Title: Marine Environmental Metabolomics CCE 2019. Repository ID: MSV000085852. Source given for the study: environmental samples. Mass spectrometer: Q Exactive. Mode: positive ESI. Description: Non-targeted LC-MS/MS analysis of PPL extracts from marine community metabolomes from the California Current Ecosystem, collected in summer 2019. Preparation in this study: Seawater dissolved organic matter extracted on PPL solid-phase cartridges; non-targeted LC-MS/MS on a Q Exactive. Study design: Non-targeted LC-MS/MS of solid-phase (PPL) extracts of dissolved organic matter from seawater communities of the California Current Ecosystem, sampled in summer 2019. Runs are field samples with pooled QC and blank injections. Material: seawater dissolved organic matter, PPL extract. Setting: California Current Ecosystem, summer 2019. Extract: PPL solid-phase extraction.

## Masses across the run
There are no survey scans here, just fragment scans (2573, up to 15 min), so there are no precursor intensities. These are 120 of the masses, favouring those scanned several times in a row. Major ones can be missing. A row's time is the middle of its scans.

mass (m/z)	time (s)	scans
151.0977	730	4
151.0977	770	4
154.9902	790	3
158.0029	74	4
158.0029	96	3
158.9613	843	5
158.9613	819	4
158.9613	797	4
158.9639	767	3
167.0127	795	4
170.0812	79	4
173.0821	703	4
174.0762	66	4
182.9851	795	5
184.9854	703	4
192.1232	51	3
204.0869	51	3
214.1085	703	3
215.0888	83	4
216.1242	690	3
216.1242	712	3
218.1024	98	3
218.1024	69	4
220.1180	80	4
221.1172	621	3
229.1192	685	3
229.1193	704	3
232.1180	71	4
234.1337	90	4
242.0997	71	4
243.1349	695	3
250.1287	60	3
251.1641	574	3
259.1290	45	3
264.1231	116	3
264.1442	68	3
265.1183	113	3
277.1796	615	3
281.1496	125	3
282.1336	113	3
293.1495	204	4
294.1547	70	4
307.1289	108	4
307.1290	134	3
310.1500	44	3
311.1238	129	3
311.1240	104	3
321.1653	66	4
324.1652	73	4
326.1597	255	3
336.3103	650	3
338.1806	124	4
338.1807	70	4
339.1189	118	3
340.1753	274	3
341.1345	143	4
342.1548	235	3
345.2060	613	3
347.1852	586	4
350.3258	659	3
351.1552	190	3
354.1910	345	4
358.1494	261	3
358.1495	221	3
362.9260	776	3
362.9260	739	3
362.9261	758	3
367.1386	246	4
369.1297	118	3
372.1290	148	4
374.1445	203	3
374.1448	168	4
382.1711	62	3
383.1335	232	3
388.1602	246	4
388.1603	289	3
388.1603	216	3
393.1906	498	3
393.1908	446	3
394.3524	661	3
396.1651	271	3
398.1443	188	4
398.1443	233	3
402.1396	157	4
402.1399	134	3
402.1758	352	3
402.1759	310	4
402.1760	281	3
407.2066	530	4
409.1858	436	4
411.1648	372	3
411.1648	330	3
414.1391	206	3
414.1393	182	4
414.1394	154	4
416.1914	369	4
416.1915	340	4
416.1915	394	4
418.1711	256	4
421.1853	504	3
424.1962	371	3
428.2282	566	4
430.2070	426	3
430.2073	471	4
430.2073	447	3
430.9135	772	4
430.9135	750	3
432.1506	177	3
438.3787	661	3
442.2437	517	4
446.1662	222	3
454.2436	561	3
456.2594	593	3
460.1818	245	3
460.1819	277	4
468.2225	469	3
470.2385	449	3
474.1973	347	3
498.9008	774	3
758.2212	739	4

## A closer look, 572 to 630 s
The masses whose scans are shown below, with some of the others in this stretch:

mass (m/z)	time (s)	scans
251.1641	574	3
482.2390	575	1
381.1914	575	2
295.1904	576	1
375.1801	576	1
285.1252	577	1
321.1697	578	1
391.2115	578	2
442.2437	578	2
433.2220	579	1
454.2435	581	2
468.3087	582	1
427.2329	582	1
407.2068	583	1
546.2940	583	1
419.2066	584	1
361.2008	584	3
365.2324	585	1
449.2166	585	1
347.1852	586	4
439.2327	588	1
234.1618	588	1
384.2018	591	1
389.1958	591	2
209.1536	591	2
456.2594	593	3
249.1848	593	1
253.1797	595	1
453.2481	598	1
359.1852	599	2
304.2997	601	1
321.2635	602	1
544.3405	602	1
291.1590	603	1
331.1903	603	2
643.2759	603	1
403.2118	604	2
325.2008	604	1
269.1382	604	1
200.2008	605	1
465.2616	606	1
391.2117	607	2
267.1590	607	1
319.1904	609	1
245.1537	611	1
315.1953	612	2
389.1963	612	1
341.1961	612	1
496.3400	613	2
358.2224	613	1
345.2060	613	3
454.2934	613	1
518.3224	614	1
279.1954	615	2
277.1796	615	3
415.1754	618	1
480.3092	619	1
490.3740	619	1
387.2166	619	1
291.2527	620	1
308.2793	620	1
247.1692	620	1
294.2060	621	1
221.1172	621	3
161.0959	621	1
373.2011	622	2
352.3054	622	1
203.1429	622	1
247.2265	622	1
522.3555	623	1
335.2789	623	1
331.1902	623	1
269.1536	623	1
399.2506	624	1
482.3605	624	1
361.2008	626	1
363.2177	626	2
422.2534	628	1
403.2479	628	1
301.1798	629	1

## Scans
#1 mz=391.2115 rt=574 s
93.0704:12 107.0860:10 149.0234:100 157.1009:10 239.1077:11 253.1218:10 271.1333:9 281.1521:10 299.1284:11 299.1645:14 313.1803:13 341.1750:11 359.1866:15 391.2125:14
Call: Likely formula C22H30O6 ([M+H]+, ion C22H31O6+).
Peak formulas, by exact mass:
  93.0704 C7H9+
  107.0860 C8H11+
  149.0234 C8H5O3+
  157.1009 C12H13+
  271.1333 C17H19O3+
  299.1645 C19H23O3+ (C3H8O3 lost)
  313.1803 C20H25O3+ (C2H6O3 lost)
  341.1750 C21H25O4+
  359.1866 C21H27O5+ (CH4O lost)
  391.2125 precursor

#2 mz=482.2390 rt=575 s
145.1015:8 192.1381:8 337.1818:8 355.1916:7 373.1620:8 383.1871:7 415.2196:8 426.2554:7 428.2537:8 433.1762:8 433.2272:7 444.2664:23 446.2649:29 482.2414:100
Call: Composition C24H36NO9+; not identified further. A better scan would help confirm this.

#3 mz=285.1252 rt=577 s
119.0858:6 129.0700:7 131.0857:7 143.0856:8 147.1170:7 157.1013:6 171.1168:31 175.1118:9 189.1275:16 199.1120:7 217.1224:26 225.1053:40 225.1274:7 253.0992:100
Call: Best ion formula, uncertain: C15H22ClO3+.
Peak formulas, by exact mass:
  119.0858 C9H11+
  129.0700 C10H9+
  131.0857 C10H11+
  143.0856 C11H11+
  147.1170 C11H15+
  157.1013 C12H13+
  171.1168 C13H15+
  175.1118 C12H15O+
  189.1275 C13H17O+ (C2H5ClO2 lost)
  199.1120 C14H15O+
  217.1224 C14H17O2+
  225.1053 C13H18ClO+ (C2H4O2 lost)
  253.0992 C14H18ClO2+ (CH4O lost)

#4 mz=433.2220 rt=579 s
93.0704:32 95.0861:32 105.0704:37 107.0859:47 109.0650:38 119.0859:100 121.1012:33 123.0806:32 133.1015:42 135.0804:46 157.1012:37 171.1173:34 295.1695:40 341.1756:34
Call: Ranked ion formulas (unconfirmed): C24H33O7+, score 0.84. If right, neutral C24H32O7, [M+H]+. If C24H33O7+: fragments: 341.1756 C21H25O4+, 295.1695 C20H23O2+, 171.1173 C13H15+, 157.1012 C12H13+, 135.0804 C9H11O+, 133.1015 C10H13+, 123.0806 C8H11O+, 121.1012 C9H13+, 119.0859 C9H11+, 109.0650 C7H9O+, 107.0859 C8H11+, 105.0704 C8H9+, 95.0861 C7H11+, 93.0704 C7H9+.

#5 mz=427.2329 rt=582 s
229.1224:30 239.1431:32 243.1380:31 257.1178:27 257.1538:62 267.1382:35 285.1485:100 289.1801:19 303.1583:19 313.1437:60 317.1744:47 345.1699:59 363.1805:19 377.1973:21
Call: Best ion formula, uncertain: C22H35O8+.
Peak formulas, by exact mass:
  229.1224 C15H17O2+
  289.1801 C18H25O3+
  313.1437 C19H21O4+
  317.1744 C19H25O4+
  345.1699 C20H25O5+
  363.1805 C20H27O6+
  377.1973 C21H29O6+

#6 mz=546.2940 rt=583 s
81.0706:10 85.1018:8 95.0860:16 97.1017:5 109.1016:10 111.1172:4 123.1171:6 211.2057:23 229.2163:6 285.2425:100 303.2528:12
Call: A weak lead: SQMG 14:0, C23H44O11S, [M+NH4]+.
Peak formulas, by exact mass:
  81.0706 C6H9+
  85.1018 C6H13+
  95.0860 C7H11+
  97.1017 C7H13+
  109.1016 C8H13+
  111.1172 C8H15+
  123.1171 C9H15+
  211.2057 C14H27O+
  229.2163 C14H29O2+
  285.2425 C17H33O3+
  303.2528 C17H35O4+

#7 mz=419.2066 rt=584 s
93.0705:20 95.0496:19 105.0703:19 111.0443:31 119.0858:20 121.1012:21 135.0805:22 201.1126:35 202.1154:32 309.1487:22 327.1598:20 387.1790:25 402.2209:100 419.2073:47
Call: Composition C23H31O7+; not identified further.
Peak formulas, by exact mass:
  93.0705 C7H9+
  95.0496 C6H7O+
  105.0703 C8H9+
  111.0443 C6H7O2+
  119.0858 C9H11+
  121.1012 C9H13+
  135.0805 C9H11O+
  201.1126 C10H17O4+
  309.1487 C20H21O3+
  327.1598 C20H23O4+ (C3H8O3 lost)
  419.2073 precursor

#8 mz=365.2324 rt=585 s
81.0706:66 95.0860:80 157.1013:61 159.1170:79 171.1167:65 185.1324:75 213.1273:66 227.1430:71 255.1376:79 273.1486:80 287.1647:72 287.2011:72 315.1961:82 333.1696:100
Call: Likely formula C21H32O5 ([M+H]+, ion C21H33O5+).
Peak formulas, by exact mass:
  81.0706 C6H9+
  95.0860 C7H11+
  157.1013 C12H13+
  159.1170 C12H15+
  171.1167 C13H15+
  185.1324 C14H17+
  287.1647 C18H23O3+
  287.2011 C19H27O2+ (C2H6O3 lost)
  315.1961 C20H27O3+

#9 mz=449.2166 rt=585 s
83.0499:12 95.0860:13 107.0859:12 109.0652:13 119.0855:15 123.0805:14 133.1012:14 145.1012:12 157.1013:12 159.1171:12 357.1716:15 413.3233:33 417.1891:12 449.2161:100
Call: Composition C24H33O8+; not identified further.
Peak formulas, by exact mass:
  83.0499 C5H7O+
  95.0860 C7H11+
  107.0859 C8H11+
  109.0652 C7H9O+
  119.0855 C9H11+
  123.0805 C8H11O+
  133.1012 C10H13+
  145.1012 C11H13+
  157.1013 C12H13+
  159.1171 C12H15+
  357.1716 C21H25O5+ (C3H8O3 lost)
  449.2161 precursor

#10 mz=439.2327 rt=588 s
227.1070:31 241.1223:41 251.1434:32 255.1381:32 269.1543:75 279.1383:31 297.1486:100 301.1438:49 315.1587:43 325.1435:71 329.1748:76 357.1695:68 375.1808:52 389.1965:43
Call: Likely formula C23H34O8 ([M+H]+, ion C23H35O8+).
Peak formulas, by exact mass:
  227.1070 C15H15O2+
  241.1223 C16H17O2+
  325.1435 C20H21O4+
  329.1748 C20H25O4+
  357.1695 C21H25O5+
  375.1808 C21H27O6+
  389.1965 C22H29O6+

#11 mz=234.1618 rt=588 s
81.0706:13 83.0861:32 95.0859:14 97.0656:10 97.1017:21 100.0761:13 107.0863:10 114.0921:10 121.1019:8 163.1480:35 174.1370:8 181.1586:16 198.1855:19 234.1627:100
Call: Best ion formula, uncertain: C12H25ClNO+.
Peak formulas, by exact mass:
  81.0706 C6H9+
  83.0861 C6H11+
  95.0859 C7H11+
  97.0656 C6H9O+
  97.1017 C7H13+
  100.0761 C5H10NO+
  107.0863 C8H11+
  114.0921 C6H12NO+
  121.1019 C9H13+
  198.1855 C12H24NO+ (HCl lost)
  234.1627 precursor

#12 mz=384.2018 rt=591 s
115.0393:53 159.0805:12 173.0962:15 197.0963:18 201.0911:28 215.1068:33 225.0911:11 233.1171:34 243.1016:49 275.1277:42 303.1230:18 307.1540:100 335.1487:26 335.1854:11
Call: Likely formula C19H26O7 ([M+NH4]+, ion C19H30NO7+).
Peak formulas, by exact mass:
  115.0393 C5H7O3+
  159.0805 C11H11O+
  197.0963 C14H13O+
  201.0911 C13H13O2+
  233.1171 C14H17O3+
  275.1277 C16H19O4+
  303.1230 C17H19O5+
  307.1540 C17H23O5+ (C2H7NO2 lost)
  335.1487 C18H23O6+

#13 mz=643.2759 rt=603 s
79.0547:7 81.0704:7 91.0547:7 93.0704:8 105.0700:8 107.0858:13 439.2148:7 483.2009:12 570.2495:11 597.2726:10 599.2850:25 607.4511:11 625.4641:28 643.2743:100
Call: Likely formula C35H38N4O8 ([M+H]+, ion C35H39N4O8+). Class: Tetrapyrroles and derivatives. A better scan would help confirm this.
Peak formulas, by exact mass:
  79.0547 C6H7+
  81.0704 C6H9+
  91.0547 C7H7+
  93.0704 C7H9+
  105.0700 C8H9+
  107.0858 C8H11+
  439.2148 C27H27N4O2+
  570.2495 C34H36NO7+ (CH3N3O lost)
  597.2726 C34H37N4O6+ (CH2O2 lost)
  643.2743 precursor

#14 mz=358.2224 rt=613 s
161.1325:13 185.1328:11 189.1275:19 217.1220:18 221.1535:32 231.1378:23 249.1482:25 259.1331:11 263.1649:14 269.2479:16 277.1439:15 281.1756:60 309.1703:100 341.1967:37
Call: Likely formula C18H28O6 ([M+NH4]+, ion C18H32NO6+).
Peak formulas, by exact mass:
  161.1325 C12H17+
  185.1328 C14H17+
  189.1275 C13H17O+
  221.1535 C14H21O2+
  231.1378 C15H19O2+
  249.1482 C15H21O3+
  259.1331 C16H19O3+
  263.1649 C16H23O3+
  277.1439 C16H21O4+
  281.1756 C16H25O4+ (C2H7NO2 lost)
  309.1703 C17H25O5+
  341.1967 C18H29O6+ (NH3 lost)

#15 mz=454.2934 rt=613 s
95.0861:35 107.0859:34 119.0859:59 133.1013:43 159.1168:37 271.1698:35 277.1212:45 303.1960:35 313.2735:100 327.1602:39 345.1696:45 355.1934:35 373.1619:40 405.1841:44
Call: Level 3: LPE 16:0 | C21H44NO7P | [M+H]+.
Peak formulas, by exact mass:
  95.0861 C7H11+
  107.0859 C8H11+
  119.0859 C9H11+
  133.1013 C10H13+
  159.1168 C12H15+
  303.1960 C19H27O3+
  313.2735 C19H37O3+

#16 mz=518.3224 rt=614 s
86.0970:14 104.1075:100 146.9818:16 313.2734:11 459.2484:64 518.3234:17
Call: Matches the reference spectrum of LPC 16:0: C24H50NO7P, ion [M+Na]+. Belongs to lysophosphatidylcholine.
Peak formulas, by exact mass:
  86.0970 C5H12N+
  104.1075 C5H14NO+
  146.9818 C2H5NaO4P+
  313.2734 C19H37O3+
  459.2484 C21H41NaO7P+ (C3H9N lost)
  518.3234 precursor

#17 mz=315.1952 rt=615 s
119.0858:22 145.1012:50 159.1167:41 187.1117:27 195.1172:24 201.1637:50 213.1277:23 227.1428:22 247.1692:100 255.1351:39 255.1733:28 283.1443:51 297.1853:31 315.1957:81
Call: Composition C20H27O3+; not identified further.
Peak formulas, by exact mass:
  119.0858 C9H11+
  145.1012 C11H13+
  159.1167 C12H15+
  187.1117 C13H15O+
  195.1172 C15H15+
  201.1637 C15H21+
  213.1277 C15H17O+
  227.1428 C16H19O+ (C4H8O2 lost)
  247.1692 C16H23O2+ (C4H4O lost)
  297.1853 C20H25O2+ (H2O lost)
  315.1957 precursor

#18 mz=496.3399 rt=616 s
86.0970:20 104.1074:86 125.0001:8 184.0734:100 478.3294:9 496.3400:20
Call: Comes out with scan 16, and the two masses fit one molecule, C24H50NO7P, as [M+Na]+ there and [M+H]+ here. Lipid: LPC 16:0 (C24H50NO7P, [M+H]+).
Peak formulas, by exact mass:
  86.0970 C5H12N+
  104.1074 C5H14NO+
  125.0001 C2H6O4P+
  184.0734 C5H15NO4P+
  478.3294 C24H49NO6P+ (H2O lost)
  496.3400 precursor

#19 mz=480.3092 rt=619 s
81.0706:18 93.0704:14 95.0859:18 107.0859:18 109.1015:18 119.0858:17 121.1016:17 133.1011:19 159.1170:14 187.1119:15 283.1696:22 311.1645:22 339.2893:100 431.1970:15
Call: Fragments are those of a lysophosphatidylethanolamine. Mass fits LPE 18:1, C23H46NO7P, as [M+H]+.
Peak formulas, by exact mass:
  81.0706 C6H9+
  93.0704 C7H9+
  95.0859 C7H11+
  107.0859 C8H11+
  109.1015 C8H13+
  119.0858 C9H11+
  121.1016 C9H13+
  133.1011 C10H13+
  159.1170 C12H15+
  187.1119 C13H15O+
  339.2893 C21H39O3+

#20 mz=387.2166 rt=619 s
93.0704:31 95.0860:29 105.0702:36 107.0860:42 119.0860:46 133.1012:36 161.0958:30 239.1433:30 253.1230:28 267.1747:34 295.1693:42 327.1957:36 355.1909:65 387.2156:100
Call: Composition C23H31O5+; not identified further.
Peak formulas, by exact mass:
  93.0704 C7H9+
  95.0860 C7H11+
  105.0702 C8H9+
  107.0860 C8H11+
  119.0860 C9H11+
  133.1012 C10H13+
  161.0958 C11H13O+
  239.1433 C17H19O+
  253.1230 C17H17O2+
  267.1747 C19H23O+
  295.1693 C20H23O2+ (C3H8O3 lost)
  327.1957 C21H27O3+ (C2H4O2 lost)
  355.1909 C22H27O4+ (CH4O lost)
  387.2156 precursor

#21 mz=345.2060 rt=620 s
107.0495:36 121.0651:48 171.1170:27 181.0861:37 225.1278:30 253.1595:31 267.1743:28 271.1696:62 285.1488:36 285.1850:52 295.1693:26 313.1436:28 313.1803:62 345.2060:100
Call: Composition C21H29O4+; not identified further.
Peak formulas, by exact mass:
  107.0495 C7H7O+
  121.0651 C8H9O+
  171.1170 C13H15+
  181.0861 C10H13O3+
  225.1278 C16H17O+
  253.1595 C18H21O+ (C3H8O3 lost)
  267.1743 C19H23O+ (C2H6O3 lost)
  271.1696 C18H23O2+ (C3H6O2 lost)
  285.1488 C18H21O3+ (C3H8O lost)
  285.1850 C19H25O2+ (C2H4O2 lost)
  295.1693 C20H23O2+
  313.1803 C20H25O3+ (CH4O lost)
  345.2060 precursor

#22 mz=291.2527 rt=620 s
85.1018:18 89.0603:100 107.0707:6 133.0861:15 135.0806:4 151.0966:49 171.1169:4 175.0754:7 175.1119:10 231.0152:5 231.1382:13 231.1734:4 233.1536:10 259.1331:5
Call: Likely formula C16H34O4 ([M+H]+, ion C16H35O4+). Class: Organooxygen compounds.
Peak formulas, by exact mass:
  85.1018 C6H13+
  107.0707 C4H11O3+
  151.0966 C6H15O4+

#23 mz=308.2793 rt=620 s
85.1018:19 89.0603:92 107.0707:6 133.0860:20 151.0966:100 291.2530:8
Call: Elutes with scan 22, and the two masses fit one molecule, C16H34O4, as [M+H]+ there and [M+NH4]+ here. [M+NH4]+ of C16H34O4; a weak lead is 2-[2-(2-decoxyethoxy)ethoxy]ethanol, CCCCCCCCCCOCCOCCOCCO or something close to it. Class: Organooxygen compounds.
Peak formulas, by exact mass:
  85.1018 C6H13+
  107.0707 C4H11O3+
  151.0966 C6H15O4+
  291.2530 C16H35O4+ (NH3 lost)

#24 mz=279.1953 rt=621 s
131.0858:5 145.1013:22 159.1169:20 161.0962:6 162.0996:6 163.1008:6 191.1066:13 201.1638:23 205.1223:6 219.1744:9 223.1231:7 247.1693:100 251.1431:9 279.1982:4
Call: Composition C17H27O3+; not identified further.
Peak formulas, by exact mass:
  131.0858 C10H11+
  145.1013 C11H13+
  159.1169 C12H15+
  161.0962 C11H13O+
  191.1066 C12H15O2+ (C5H12O lost)
  201.1638 C15H21+ (C2H6O3 lost)
  205.1223 C13H17O2+ (C4H10O lost)
  219.1744 C15H23O+ (C2H4O2 lost)
  247.1693 C16H23O2+ (CH4O lost)
  279.1982 precursor

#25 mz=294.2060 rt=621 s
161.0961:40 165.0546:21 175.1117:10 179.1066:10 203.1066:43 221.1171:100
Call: Composition C17H28NO3+; not identified further. Class: Benzene and substituted derivatives.
Peak formulas, by exact mass:
  161.0961 C11H13O+
  165.0546 C9H9O3+
  175.1117 C12H15O+
  179.1066 C11H15O2+
  221.1171 C13H17O3+ (C4H11N lost)

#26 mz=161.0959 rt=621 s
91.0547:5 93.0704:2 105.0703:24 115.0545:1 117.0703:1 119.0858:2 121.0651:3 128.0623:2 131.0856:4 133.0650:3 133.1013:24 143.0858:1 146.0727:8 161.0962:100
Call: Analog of 4-Phenyl-3-buten-2-one (CC(=O)C=Cc1ccccc1); mass difference +14.0157, +CH2. Formula C11H12O, [M+H]+. Most simply one more CH2 (methylated form or homolog), position undetermined. The link is tentative.
Peak formulas, by exact mass:
  91.0547 C7H7+ (C4H6O lost)
  93.0704 C7H9+ (C4H4O lost)
  105.0703 C8H9+ (C3H4O lost)
  115.0545 C9H7+ (C2H6O lost)
  117.0703 C9H9+ (C2H4O lost)
  119.0858 C9H11+ (C2H2O lost)
  121.0651 C8H9O+ (C3H4 lost)
  131.0856 C10H11+ (CH2O lost)
  133.1013 C10H13+ (CO lost)
  143.0858 C11H11+ (H2O lost)
  146.0727 C10H10O+•
  161.0962 precursor

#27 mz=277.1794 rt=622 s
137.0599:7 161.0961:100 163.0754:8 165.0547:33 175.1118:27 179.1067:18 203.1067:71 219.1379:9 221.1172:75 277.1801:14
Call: Composition C17H25O3+; not identified further.
Peak formulas, by exact mass:
  137.0599 C8H9O2+
  161.0961 C11H13O+
  163.0754 C10H11O2+
  165.0547 C9H9O3+
  175.1118 C12H15O+
  179.1067 C11H15O2+ (C6H10O lost)
  203.1067 C13H15O2+ (C4H10O lost)
  219.1379 C14H19O2+ (C3H6O lost)
  221.1172 C13H17O3+ (C4H8 lost)
  277.1801 precursor

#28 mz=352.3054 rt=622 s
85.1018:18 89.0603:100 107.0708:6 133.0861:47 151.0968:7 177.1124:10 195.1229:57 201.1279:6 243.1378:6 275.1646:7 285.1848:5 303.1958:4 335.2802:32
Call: Likely formula C18H38O5 ([M+NH4]+, ion C18H42NO5+). Class: Organooxygen compounds.
Peak formulas, by exact mass:
  85.1018 C6H13+
  107.0708 C4H11O3+
  151.0968 C6H15O4+
  195.1229 C8H19O5+
  335.2802 C18H39O5+ (NH3 lost)
Ranked candidates for C18H38O5 [M+NH4]+:
  0.37 2-[2-[2-(2-decoxyethoxy)ethoxy]ethoxy]ethanol, CCCCCCCCCCOCCOCCOCCOCCO
  0.05 2-[2-[2-[2-(8-methylnonoxy)ethoxy]ethoxy]ethoxy]ethanol, CC(C)CCCCCCCOCCOCCOCCOCCO
  0.58 none of these

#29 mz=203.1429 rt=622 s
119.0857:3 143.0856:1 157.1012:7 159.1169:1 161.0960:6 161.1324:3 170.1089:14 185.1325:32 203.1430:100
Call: Composition C14H19O+; not identified further.
Peak formulas, by exact mass:
  119.0857 C9H11+ (C5H8O lost)
  143.0856 C11H11+ (C3H8O lost)
  157.1012 C12H13+ (C2H6O lost)
  159.1169 C12H15+ (C2H4O lost)
  161.0960 C11H13O+ (C3H6 lost)
  161.1324 C12H17+ (C2H2O lost)
  170.1089 C13H14+•
  185.1325 C14H17+ (H2O lost)
  203.1430 precursor

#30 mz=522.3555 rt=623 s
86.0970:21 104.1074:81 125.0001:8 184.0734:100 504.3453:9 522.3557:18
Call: Lipid: LPC 18:1 (C26H52NO7P, [M+H]+).
Peak formulas, by exact mass:
  86.0970 C5H12N+
  104.1074 C5H14NO+
  125.0001 C2H6O4P+
  184.0734 C5H15NO4P+
  504.3453 C26H51NO6P+ (H2O lost)
  522.3557 precursor

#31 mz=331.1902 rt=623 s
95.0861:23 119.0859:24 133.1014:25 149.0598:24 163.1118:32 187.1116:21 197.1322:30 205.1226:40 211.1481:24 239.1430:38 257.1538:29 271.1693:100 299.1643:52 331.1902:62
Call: Composition C20H27O4+; not identified further.
Peak formulas, by exact mass:
  95.0861 C7H11+
  119.0859 C9H11+
  133.1014 C10H13+
  149.0598 C9H9O2+
  163.1118 C11H15O+
  187.1116 C13H15O+
  197.1322 C15H17+
  205.1226 C13H17O2+
  211.1481 C16H19+
  239.1430 C17H19O+ (C3H8O3 lost)
  257.1538 C17H21O2+ (C3H6O2 lost)
  271.1693 C18H23O2+ (C2H4O2 lost)
  299.1643 C19H23O3+ (CH4O lost)
  331.1902 precursor

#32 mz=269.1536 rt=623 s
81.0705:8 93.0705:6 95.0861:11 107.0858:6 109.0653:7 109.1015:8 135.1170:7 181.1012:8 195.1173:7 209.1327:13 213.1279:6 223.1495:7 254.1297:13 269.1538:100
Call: Composition C18H21O2+; not identified further. May be an in-source fragment.
Peak formulas, by exact mass:
  81.0705 C6H9+
  93.0705 C7H9+
  95.0861 C7H11+
  107.0858 C8H11+
  109.0653 C7H9O+
  109.1015 C8H13+
  135.1170 C10H15+
  181.1012 C14H13+ (C4H8O2 lost)
  195.1173 C15H15+ (C3H6O2 lost)
  209.1327 C16H17+ (C2H4O2 lost)
  213.1279 C15H17O+ (C3H4O lost)
  223.1495 C17H19+ (CH2O2 lost)
  254.1297 C17H18O2+•
  269.1538 precursor

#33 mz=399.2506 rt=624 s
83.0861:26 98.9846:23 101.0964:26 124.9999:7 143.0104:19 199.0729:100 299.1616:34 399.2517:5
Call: Level 2: Tri(butoxyethyl)phosphate | C18H39O7P | [M+H]+ | CCCCOCCOP(=O)(OCCOCCCC)OCCOCCCC. Belongs to Organic phosphoric acids and derivatives.
Peak formulas, by exact mass:
  83.0861 C6H11+
  98.9846 H4O4P+
  101.0964 C6H13O+
  124.9999 C2H6O4P+
  143.0104 C2H8O5P+
  199.0729 C6H16O5P+
  299.1616 C12H28O6P+
  399.2517 precursor

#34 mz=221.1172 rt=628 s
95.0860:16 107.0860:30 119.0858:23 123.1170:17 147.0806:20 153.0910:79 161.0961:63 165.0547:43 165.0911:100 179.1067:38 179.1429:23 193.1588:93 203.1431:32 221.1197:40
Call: Composition C13H17O3+; not identified further.
Peak formulas, by exact mass:
  95.0860 C7H11+
  107.0860 C8H11+
  119.0858 C9H11+
  123.1170 C9H15+ (C4H2O3 lost)
  147.0806 C10H11O+ (C3H6O2 lost)
  153.0910 C9H13O2+ (C4H4O lost)
  161.0961 C11H13O+ (C2H4O2 lost)
  165.0547 C9H9O3+ (C4H8 lost)
  165.0911 C10H13O2+ (C3H4O lost)
  179.1067 C11H15O2+ (C2H2O lost)
  221.1197 precursor

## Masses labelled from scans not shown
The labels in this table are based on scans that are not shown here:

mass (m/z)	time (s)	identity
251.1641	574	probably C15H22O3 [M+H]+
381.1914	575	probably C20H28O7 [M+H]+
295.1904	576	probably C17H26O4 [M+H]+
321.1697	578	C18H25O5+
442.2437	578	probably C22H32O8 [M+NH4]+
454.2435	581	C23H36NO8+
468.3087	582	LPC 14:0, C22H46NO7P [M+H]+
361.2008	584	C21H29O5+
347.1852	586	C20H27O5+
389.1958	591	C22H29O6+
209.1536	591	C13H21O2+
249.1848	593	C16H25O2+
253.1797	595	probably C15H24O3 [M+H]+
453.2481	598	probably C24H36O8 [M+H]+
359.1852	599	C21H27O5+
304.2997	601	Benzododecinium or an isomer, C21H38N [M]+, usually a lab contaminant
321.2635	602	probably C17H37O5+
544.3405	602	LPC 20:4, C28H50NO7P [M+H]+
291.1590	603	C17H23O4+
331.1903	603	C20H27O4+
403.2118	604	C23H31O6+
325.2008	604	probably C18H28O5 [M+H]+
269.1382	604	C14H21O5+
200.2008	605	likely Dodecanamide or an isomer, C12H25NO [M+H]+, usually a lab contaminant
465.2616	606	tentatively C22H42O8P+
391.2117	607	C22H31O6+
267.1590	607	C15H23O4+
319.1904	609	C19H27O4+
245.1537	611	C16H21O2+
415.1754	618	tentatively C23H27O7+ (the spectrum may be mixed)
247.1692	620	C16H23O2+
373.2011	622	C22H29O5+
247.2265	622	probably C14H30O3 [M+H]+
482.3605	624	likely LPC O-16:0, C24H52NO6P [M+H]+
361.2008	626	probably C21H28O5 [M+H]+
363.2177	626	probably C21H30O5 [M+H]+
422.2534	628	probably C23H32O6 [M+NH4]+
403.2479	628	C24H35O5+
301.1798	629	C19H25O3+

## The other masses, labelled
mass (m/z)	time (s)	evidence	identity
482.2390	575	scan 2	probably C24H36NO9+
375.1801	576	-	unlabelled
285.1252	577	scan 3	tentatively C15H22ClO3+
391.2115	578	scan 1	probably C22H30O6 [M+H]+
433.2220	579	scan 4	unlabelled
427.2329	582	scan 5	tentatively C22H35O8+
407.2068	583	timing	probably [M+H-H2O]+ of the molecule that gives 442.2437 (C22H32O8)
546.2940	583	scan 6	tentatively SQMG 14:0, C23H44O11S [M+NH4]+
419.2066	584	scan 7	C23H31O7+
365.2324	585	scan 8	probably C21H32O5 [M+H]+
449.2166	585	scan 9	C24H33O8+
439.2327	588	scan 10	probably C23H34O8 [M+H]+
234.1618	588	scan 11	tentatively C12H25ClNO+
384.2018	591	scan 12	probably C19H26O7 [M+NH4]+
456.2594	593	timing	probably [M+NH4]+ of the molecule that gives 439.2327 (C23H34O8)
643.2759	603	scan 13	probably C35H38N4O8 [M+H]+
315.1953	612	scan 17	C20H27O3+
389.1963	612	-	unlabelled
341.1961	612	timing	probably [M+H]+ of the molecule that gives 358.2224 (C18H28O6)
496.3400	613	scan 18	LPC 16:0, C24H50NO7P [M+H]+
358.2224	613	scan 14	probably C18H28O6 [M+NH4]+
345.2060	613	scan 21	C21H29O4+
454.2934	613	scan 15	LPE 16:0, C21H44NO7P [M+H]+
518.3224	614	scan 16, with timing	probably [M+Na]+ of the molecule that gives 496.3400 (LPC 16:0)
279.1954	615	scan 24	C17H27O3+
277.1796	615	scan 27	C17H25O3+
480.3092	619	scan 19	LPE 18:1, C23H46NO7P [M+H]+
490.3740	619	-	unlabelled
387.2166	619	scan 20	C23H31O5+
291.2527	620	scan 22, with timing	probably [M+H]+ of the molecule that gives 308.2793 (tentatively 2-[2-(2-decoxyethoxy)ethoxy]ethanol or an isomer), usually a lab contaminant
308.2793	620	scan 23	tentatively 2-[2-(2-decoxyethoxy)ethoxy]ethanol or an isomer, C16H34O4 [M+NH4]+, usually a lab contaminant
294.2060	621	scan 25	C17H28NO3+
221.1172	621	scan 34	C13H17O3+
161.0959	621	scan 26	probably C11H12O [M+H]+
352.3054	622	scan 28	probably C18H38O5 [M+NH4]+
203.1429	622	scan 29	C14H19O+
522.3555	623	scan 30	LPC 18:1, C26H52NO7P [M+H]+
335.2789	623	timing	probably [M+H]+ of the molecule that gives 352.3054 (C18H38O5)
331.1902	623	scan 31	C20H27O4+
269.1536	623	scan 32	C18H21O2+
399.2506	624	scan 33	putatively Tri(butoxyethyl)phosphate, C18H39O7P [M+H]+, usually a lab contaminant

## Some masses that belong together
- At 578 s, 2 masses probably come from one molecule, C22H32O8: 442.2437 [M+NH4]+ and 407.2068 [M+H-H2O]+.
- At 588 s, 2 masses probably come from one molecule, C23H34O8: 439.2327 [M+H]+ and 456.2594 [M+NH4]+.
- At 613 s, 2 masses probably come from one molecule, LPC 16:0 (C24H50NO7P): 496.3400 [M+H]+ and 518.3224 [M+Na]+.
- At 613 s, 2 masses probably come from one molecule, C18H28O6: 358.2224 [M+NH4]+ and 341.1961 [M+H]+.
- At 620 s, 2 masses probably come from one molecule, tentatively 2-[2-(2-decoxyethoxy)ethoxy]ethanol or an isomer (C16H34O4), usually a lab contaminant: 308.2793 [M+NH4]+ and 291.2527 [M+H]+.
- At 622 s, 2 masses probably come from one molecule, C18H38O5: 352.3054 [M+NH4]+ and 335.2789 [M+H]+.